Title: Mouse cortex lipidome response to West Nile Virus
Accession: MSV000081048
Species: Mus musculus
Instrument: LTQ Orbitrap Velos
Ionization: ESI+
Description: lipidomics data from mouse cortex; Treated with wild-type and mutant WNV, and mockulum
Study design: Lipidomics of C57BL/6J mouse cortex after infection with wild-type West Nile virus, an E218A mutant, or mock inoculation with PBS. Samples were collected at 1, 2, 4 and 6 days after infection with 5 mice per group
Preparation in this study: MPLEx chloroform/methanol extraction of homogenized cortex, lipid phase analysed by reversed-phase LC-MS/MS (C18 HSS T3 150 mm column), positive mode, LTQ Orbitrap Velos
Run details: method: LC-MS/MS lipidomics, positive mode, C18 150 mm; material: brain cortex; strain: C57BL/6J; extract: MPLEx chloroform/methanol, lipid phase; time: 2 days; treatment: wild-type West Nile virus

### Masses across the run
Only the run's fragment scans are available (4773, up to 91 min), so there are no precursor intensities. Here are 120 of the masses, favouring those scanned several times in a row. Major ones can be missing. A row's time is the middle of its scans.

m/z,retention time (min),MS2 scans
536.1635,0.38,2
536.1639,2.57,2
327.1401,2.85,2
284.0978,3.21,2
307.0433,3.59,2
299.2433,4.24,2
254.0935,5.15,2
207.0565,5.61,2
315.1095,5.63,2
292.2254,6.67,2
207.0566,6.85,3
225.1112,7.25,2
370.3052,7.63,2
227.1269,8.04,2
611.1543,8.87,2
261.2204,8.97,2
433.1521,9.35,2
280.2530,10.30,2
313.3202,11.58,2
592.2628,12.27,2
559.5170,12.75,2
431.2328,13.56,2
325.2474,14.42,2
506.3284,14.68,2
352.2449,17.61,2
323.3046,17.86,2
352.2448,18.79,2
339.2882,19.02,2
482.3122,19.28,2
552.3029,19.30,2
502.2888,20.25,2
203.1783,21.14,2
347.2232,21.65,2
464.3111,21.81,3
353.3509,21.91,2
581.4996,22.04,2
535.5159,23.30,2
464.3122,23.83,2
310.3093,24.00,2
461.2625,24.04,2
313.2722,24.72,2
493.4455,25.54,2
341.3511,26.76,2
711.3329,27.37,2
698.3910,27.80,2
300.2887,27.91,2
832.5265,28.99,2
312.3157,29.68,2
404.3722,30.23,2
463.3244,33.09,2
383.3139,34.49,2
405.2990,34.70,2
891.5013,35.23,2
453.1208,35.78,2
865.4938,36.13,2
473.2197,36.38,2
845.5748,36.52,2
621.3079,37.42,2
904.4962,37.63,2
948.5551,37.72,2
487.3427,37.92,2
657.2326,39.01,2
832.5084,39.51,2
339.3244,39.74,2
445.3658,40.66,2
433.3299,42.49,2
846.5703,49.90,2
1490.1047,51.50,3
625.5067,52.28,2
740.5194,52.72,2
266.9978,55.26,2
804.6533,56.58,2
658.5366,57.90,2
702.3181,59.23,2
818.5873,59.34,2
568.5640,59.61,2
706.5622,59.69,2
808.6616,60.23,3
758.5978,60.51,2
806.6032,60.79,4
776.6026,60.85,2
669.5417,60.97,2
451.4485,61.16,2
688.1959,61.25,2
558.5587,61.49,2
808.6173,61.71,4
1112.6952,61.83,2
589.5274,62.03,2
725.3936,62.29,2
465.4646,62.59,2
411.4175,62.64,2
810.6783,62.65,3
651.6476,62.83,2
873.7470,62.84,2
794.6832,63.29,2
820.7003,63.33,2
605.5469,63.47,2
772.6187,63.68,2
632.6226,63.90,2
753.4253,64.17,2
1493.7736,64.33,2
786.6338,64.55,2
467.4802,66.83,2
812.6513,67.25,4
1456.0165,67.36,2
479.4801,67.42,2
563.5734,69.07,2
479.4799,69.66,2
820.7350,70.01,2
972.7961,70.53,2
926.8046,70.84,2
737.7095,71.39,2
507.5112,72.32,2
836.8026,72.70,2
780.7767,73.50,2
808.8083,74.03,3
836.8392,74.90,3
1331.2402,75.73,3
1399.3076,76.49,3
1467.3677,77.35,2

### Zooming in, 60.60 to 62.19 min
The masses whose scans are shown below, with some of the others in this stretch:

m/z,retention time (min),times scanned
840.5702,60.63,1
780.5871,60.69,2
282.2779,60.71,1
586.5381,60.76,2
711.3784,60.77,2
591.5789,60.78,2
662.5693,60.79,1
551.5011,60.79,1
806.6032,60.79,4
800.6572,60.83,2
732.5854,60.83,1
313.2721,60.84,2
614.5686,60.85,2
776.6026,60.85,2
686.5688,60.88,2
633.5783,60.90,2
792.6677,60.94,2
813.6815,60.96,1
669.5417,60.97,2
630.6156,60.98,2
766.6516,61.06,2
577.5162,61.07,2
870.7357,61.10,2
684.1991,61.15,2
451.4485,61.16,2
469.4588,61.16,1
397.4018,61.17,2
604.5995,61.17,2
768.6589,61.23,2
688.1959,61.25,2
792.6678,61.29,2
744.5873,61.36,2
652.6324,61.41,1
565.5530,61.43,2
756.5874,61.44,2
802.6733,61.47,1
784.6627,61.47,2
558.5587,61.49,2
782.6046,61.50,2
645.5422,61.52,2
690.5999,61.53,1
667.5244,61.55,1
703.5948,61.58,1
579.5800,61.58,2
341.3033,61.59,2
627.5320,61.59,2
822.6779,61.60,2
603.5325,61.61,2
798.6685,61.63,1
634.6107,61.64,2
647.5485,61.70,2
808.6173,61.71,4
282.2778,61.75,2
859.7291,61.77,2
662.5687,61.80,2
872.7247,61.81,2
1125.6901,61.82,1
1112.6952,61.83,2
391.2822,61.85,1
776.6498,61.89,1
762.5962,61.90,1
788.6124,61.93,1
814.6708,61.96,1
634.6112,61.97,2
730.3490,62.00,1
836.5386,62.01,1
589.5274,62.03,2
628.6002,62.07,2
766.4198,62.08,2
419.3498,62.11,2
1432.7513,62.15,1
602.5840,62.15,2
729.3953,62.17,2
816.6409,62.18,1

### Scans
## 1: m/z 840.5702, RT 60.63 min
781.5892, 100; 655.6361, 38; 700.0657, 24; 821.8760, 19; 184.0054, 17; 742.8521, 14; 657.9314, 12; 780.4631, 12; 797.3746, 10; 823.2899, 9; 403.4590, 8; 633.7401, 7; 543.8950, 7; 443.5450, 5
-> Tentative composition C46H83NO10P+. A better scan would help confirm this.

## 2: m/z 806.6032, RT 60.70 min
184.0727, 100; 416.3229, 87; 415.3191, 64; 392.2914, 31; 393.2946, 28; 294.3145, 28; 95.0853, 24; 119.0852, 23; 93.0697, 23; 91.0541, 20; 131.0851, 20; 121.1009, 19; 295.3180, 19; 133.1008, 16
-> Tentative composition C47H85NO7P+. Confidence 0.69.
Annotated peaks:
  415.3191 C27H43O3+
  392.2914 C20H43NO4P+
  294.3145 C20H40N+
  184.0727 C5H15NO4P+
  133.1008 C10H13+
  131.0851 C10H11+
  121.1009 C9H13+
  119.0852 C9H11+
  95.0853 C7H11+
  93.0697 C7H9+
  91.0541 C7H7+

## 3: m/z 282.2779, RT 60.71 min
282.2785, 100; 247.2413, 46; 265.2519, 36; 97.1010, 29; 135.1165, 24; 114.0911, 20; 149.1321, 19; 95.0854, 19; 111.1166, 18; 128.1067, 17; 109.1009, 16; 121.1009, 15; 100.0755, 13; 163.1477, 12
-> Tentatively the lipid FA 18:1 amide (C18H35NO, [M+H]+). Confidence 0.53.
Annotated peaks:
  282.2785 precursor
  265.2519 C18H33O+ loss of NH3
  247.2413 C18H31+ loss of H2O + NH3
  149.1321 C11H17+
  135.1165 C10H15+
  128.1067 C7H14NO+
  121.1009 C9H13+
  114.0911 C6H12NO+
  111.1166 C8H15+
  109.1009 C8H13+
  100.0755 C5H10NO+
  97.1010 C7H13+
  95.0854 C7H11+

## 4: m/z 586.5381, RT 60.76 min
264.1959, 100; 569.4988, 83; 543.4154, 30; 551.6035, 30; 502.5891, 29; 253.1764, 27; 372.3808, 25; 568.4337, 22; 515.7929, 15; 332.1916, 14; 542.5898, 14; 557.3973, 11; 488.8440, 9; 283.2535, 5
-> Tentative composition C35H72NO5+.

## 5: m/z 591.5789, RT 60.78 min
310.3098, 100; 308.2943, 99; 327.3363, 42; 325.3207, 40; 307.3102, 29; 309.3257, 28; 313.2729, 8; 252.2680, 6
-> [M+H]+ of C38H74N2O2; a weak lead is N-[2-[[(Z)-octadec-9-enoyl]amino]ethyl]octadecanamide, CCCCCCCCC=CCCCCCCCC(=O)NCCNC(=O)CCCCCCCCCCCCCCCCC or something close to it. Confidence 0.64. Class: Fatty Acyls.
Annotated peaks:
  327.3363 C20H43N2O+
  325.3207 C20H41N2O+
  310.3098 C20H40NO+
  309.3257 C20H41N2+
  308.2943 C20H38NO+
  307.3102 C20H39N2+
  252.2680 C17H34N+

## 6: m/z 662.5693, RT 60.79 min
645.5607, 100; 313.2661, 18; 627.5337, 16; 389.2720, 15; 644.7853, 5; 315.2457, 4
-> Tentative composition C41H76NO5+. A better scan would help confirm this. Much of the strong signal is not assigned to this ion.

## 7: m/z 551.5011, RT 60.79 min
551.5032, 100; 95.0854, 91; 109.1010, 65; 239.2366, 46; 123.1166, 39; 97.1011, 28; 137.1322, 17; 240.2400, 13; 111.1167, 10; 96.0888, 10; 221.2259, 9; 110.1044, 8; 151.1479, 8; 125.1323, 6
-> Ion formula C35H67O4+; adduct and structure open. Confidence 1.00. Class: Glycerolipids.
Annotated peaks:
  551.5032 precursor
  239.2366 C16H31O+
  221.2259 C16H29+
  151.1479 C11H19+
  137.1322 C10H17+
  125.1323 C9H17+
  123.1166 C9H15+
  111.1167 C8H15+
  109.1010 C8H13+
  97.1011 C7H13+
  95.0854 C7H11+

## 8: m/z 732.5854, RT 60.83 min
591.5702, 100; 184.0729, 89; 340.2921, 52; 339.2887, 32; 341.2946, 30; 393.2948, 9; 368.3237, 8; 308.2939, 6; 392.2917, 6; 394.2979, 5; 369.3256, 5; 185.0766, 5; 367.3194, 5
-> Tentative composition C41H83NO7P+. Confidence 0.81. Class: Glycerophospholipids.
Annotated peaks:
  591.5702 C39H75O3+
  392.2917 C20H43NO4P+
  367.3194 C23H43O3+
  339.2887 C21H39O3+
  308.2939 C20H38NO+
  184.0729 C5H15NO4P+

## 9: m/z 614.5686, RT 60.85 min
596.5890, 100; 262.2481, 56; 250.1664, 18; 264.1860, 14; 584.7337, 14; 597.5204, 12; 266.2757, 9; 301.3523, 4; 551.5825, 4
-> Tentative composition C37H76NO5+. A better scan would help confirm this.

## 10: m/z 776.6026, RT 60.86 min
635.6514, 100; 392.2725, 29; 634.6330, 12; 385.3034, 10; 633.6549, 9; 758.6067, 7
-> Tentative composition C43H85NO8P+. What was isolated is the M+2 isotope of that ion.

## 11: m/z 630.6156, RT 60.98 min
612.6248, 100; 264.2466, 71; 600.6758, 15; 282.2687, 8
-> Ion formula C42H80NO2+; adduct and structure open. A better scan would help confirm this. Much of the strong signal is not assigned to this ion.

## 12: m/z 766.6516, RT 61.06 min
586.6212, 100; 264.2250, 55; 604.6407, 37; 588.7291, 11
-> Tentative composition C46H88NO7+. A better scan would help confirm this.

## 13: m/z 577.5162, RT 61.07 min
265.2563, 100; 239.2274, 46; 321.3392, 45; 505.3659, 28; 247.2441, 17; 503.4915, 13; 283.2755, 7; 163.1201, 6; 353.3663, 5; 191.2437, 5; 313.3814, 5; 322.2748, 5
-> Ion formula C37H69O4+; adduct and structure open. A better scan would help confirm this.

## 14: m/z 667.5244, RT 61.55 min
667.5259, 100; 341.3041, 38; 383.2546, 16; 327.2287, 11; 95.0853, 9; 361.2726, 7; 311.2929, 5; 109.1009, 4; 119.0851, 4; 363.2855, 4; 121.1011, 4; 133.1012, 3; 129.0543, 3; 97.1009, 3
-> Tentative composition C41H72NaO5+.
Annotated peaks:
  667.5259 precursor
  383.2546 C23H36NaO3+
  363.2855 C21H40NaO3+
  361.2726 C23H37O3+
  341.3041 C21H41O3+
  327.2287 C20H32NaO2+
  311.2929 C20H39O2+
  133.1012 C10H13+
  129.0543 C6H9O3+
  121.1011 C9H13+
  119.0851 C9H11+
  109.1009 C8H13+
  97.1009 C7H13+
  95.0853 C7H11+

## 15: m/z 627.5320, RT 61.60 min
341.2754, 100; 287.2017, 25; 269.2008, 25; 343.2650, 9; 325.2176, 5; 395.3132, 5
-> Ion formula C41H71O4+; adduct and structure open. A better scan would help confirm this. Much of the strong signal is not assigned to this ion.

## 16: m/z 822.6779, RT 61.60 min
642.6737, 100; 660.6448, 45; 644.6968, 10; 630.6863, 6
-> Ion formula C49H92NO8+; adduct and structure open. A better scan would help confirm this.

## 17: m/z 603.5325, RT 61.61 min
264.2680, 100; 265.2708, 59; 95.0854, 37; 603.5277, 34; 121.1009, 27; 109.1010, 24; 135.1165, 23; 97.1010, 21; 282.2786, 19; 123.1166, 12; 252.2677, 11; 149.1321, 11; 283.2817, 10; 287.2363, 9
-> Tentative composition C39H71O4+. A better scan would help confirm this.

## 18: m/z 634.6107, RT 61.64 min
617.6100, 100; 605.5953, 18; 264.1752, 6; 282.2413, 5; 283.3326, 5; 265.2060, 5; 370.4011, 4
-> Ion C41H80NO3+, likely [M+H]+ of C41H79NO3; structure open. Confidence 0.71.
Annotated peaks:
  282.2413 C17H32NO2+

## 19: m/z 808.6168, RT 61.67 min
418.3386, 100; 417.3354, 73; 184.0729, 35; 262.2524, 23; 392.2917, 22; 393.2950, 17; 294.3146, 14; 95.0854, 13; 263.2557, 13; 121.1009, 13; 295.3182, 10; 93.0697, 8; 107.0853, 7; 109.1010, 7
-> Ion formula C47H87NO7P+; adduct and structure open. Confidence 0.98.
Annotated peaks:
  417.3354 C27H45O3+
  392.2917 C20H43NO4P+
  294.3146 C20H40N+
  262.2524 C18H32N+
  184.0729 C5H15NO4P+
  121.1009 C9H13+
  109.1010 C8H13+
  107.0853 C8H11+
  95.0854 C7H11+
  93.0697 C7H9+

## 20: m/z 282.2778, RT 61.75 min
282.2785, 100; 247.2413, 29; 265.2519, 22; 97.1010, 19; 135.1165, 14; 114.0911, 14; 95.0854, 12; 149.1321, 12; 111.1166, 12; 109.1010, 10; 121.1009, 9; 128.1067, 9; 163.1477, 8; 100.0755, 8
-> Tentatively the lipid FA 18:1 amide (C18H35NO, [M+H]+). Confidence 0.53.
Annotated peaks:
  282.2785 precursor
  265.2519 C18H33O+ loss of NH3
  247.2413 C18H31+ loss of H2O + NH3
  149.1321 C11H17+
  135.1165 C10H15+
  128.1067 C7H14NO+
  121.1009 C9H13+
  114.0911 C6H12NO+
  111.1166 C8H15+
  109.1010 C8H13+
  100.0755 C5H10NO+
  97.1010 C7H13+
  95.0854 C7H11+

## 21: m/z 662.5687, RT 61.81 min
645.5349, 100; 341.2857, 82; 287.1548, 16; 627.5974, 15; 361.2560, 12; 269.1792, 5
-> Tentative composition C41H76NO5+. A better scan would help confirm this.

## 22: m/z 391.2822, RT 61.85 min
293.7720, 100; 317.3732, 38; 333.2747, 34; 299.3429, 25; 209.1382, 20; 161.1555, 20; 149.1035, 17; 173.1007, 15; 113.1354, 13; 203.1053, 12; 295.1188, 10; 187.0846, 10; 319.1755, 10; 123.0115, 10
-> Tentative composition C24H39O4+. A better scan would help confirm this. Much of the strong signal is not assigned to this ion.

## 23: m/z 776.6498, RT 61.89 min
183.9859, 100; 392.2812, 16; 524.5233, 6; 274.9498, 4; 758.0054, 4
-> Tentative composition C44H91NO7P+. A better scan would help confirm this.

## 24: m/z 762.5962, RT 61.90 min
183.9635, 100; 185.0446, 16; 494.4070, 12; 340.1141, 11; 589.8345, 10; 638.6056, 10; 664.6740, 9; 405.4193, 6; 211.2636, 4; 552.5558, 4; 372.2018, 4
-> Tentative composition C42H85NO8P+. Confidence 0.67.
Annotated peaks:
  638.6056 C40H80NO4+
  340.1141 C12H23NO8P+
  185.0446 C8H9O5+
  183.9635 C2H3NO7P+

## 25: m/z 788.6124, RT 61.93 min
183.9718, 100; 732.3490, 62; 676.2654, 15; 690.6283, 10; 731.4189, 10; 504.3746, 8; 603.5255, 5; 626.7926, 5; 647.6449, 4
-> Tentative composition C44H87NO8P+. Much of the strong signal is not assigned to this ion.

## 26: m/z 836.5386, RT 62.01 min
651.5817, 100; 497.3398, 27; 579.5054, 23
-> Ion formula C46H79NO10P+; adduct and structure open. A better scan would help confirm this.

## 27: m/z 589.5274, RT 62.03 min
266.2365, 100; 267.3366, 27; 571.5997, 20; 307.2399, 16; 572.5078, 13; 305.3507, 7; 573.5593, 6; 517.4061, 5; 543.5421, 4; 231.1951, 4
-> Tentative composition C37H69N2O3+. Another ion of the same compound would help confirm this.

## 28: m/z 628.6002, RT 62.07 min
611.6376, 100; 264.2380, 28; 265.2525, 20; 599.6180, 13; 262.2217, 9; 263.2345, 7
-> Ion formula C42H78NO2+; adduct and structure open. A better scan would help confirm this. Much of the strong signal is not assigned to this ion.

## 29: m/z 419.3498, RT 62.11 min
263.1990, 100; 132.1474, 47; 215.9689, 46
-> Ion C27H47O3+, likely [M+H]+ of C27H46O3; structure open. Confidence 0.71.
Annotated peaks:
  263.1990 C17H27O2+
Structure candidates for C27H46O3 [M+H]+, most likely first:
  7alpha,25-dihydroxycholesterol, CC(CCCC(C)(C)O)C1CCC2C3C(O)C=C4CC(O)CCC4(C)C3CCC12C, p=0.10
  other, p=0.90

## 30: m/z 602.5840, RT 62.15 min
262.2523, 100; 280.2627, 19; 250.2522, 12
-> Ion formula C40H76NO2+; adduct and structure open. Confidence 1.00.
Annotated peaks:
  280.2627 C18H34NO+
  262.2523 C18H32N+
  250.2522 C17H32N+

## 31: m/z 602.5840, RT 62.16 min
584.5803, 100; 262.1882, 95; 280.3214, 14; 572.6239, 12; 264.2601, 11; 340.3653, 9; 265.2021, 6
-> Ion formula C40H76NO2+; adduct and structure open. A better scan would help confirm this.

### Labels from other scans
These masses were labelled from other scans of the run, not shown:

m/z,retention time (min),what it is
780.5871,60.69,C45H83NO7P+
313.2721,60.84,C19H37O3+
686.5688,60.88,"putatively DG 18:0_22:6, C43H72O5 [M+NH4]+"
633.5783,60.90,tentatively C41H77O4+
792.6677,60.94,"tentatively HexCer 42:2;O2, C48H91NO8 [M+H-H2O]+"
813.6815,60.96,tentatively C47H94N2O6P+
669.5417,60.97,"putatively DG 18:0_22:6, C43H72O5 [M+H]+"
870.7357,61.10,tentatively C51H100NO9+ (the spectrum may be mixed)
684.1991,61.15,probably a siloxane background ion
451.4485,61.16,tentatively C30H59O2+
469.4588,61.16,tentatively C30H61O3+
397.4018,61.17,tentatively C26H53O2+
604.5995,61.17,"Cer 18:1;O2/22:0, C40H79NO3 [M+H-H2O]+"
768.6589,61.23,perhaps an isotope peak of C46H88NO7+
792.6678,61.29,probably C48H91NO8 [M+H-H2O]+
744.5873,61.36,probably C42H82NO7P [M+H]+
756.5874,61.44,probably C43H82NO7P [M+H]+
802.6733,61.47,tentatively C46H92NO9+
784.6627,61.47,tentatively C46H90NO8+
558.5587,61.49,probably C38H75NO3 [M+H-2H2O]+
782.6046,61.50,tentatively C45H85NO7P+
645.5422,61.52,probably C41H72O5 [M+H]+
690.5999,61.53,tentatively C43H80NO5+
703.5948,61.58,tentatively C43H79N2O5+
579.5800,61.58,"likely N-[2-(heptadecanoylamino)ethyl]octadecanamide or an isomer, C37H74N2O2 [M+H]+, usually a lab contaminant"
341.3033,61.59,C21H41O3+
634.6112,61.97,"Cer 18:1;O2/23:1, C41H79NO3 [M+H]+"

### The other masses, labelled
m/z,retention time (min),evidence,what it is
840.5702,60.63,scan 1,tentatively C46H83NO10P+
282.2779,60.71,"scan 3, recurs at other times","tentatively FA 18:1 amide, C18H35NO [M+H]+, usually a lab contaminant (perhaps background, or a peak's tail)"
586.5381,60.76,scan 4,tentatively C35H72NO5+
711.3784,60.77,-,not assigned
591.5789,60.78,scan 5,"tentatively N-[2-[[(Z)-octadec-9-enoyl]amino]ethyl]octadecanamide or an isomer, C38H74N2O2 [M+H]+, usually a lab contaminant"
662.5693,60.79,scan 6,tentatively C41H76NO5+ (the spectrum may be mixed)
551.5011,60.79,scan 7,C35H67O4+
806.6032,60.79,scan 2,tentatively C47H85NO7P+
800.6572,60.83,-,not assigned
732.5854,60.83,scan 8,tentatively C41H83NO7P+
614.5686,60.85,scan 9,tentatively C37H76NO5+
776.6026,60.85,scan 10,perhaps an isotope peak of C43H85NO8P+
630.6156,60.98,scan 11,probably C42H80NO2+ (the spectrum may be mixed)
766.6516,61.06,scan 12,tentatively C46H88NO7+
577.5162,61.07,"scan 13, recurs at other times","probably C37H69O4+ (perhaps background, or a peak's tail)"
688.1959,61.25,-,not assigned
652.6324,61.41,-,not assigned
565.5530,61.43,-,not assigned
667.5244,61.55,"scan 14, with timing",probably [M+Na]+ of the molecule that gives 645.5422 (C41H72O5)
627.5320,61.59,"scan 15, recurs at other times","probably C41H71O4+ (the spectrum may be mixed) (perhaps background, or a peak's tail)"
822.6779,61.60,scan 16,probably C49H92NO8+
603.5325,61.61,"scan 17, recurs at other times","tentatively C39H71O4+ (perhaps background, or a peak's tail)"
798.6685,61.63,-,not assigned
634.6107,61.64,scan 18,probably C41H79NO3 [M+H]+
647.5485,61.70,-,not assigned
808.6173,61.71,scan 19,C47H87NO7P+
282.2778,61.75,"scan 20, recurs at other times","tentatively FA 18:1 amide, C18H35NO [M+H]+, usually a lab contaminant (perhaps background, or a peak's tail)"
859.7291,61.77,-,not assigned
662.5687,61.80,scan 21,tentatively C41H76NO5+
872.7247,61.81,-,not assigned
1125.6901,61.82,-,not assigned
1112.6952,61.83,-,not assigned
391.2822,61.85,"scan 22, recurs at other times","tentatively C24H39O4+ (the spectrum may be mixed) (perhaps background, or a peak's tail)"
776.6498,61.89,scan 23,tentatively C44H91NO7P+
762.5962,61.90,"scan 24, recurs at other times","tentatively C42H85NO8P+ (perhaps background, or a peak's tail)"
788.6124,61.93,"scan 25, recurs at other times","tentatively C44H87NO8P+ (the spectrum may be mixed) (perhaps background, or a peak's tail)"
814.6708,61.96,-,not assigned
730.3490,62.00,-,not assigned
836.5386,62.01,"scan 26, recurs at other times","probably C46H79NO10P+ (perhaps background, or a peak's tail)"
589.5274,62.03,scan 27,tentatively C37H69N2O3+
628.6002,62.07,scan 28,probably C42H78NO2+ (the spectrum may be mixed)
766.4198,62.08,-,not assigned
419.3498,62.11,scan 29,probably C27H46O3 [M+H]+
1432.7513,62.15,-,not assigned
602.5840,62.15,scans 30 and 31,C40H76NO2+
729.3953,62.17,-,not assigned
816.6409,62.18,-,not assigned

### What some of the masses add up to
- At 61.52 min, 2 masses probably come from one molecule, C41H72O5: 645.5422 [M+H]+ and 667.5244 [M+Na]+.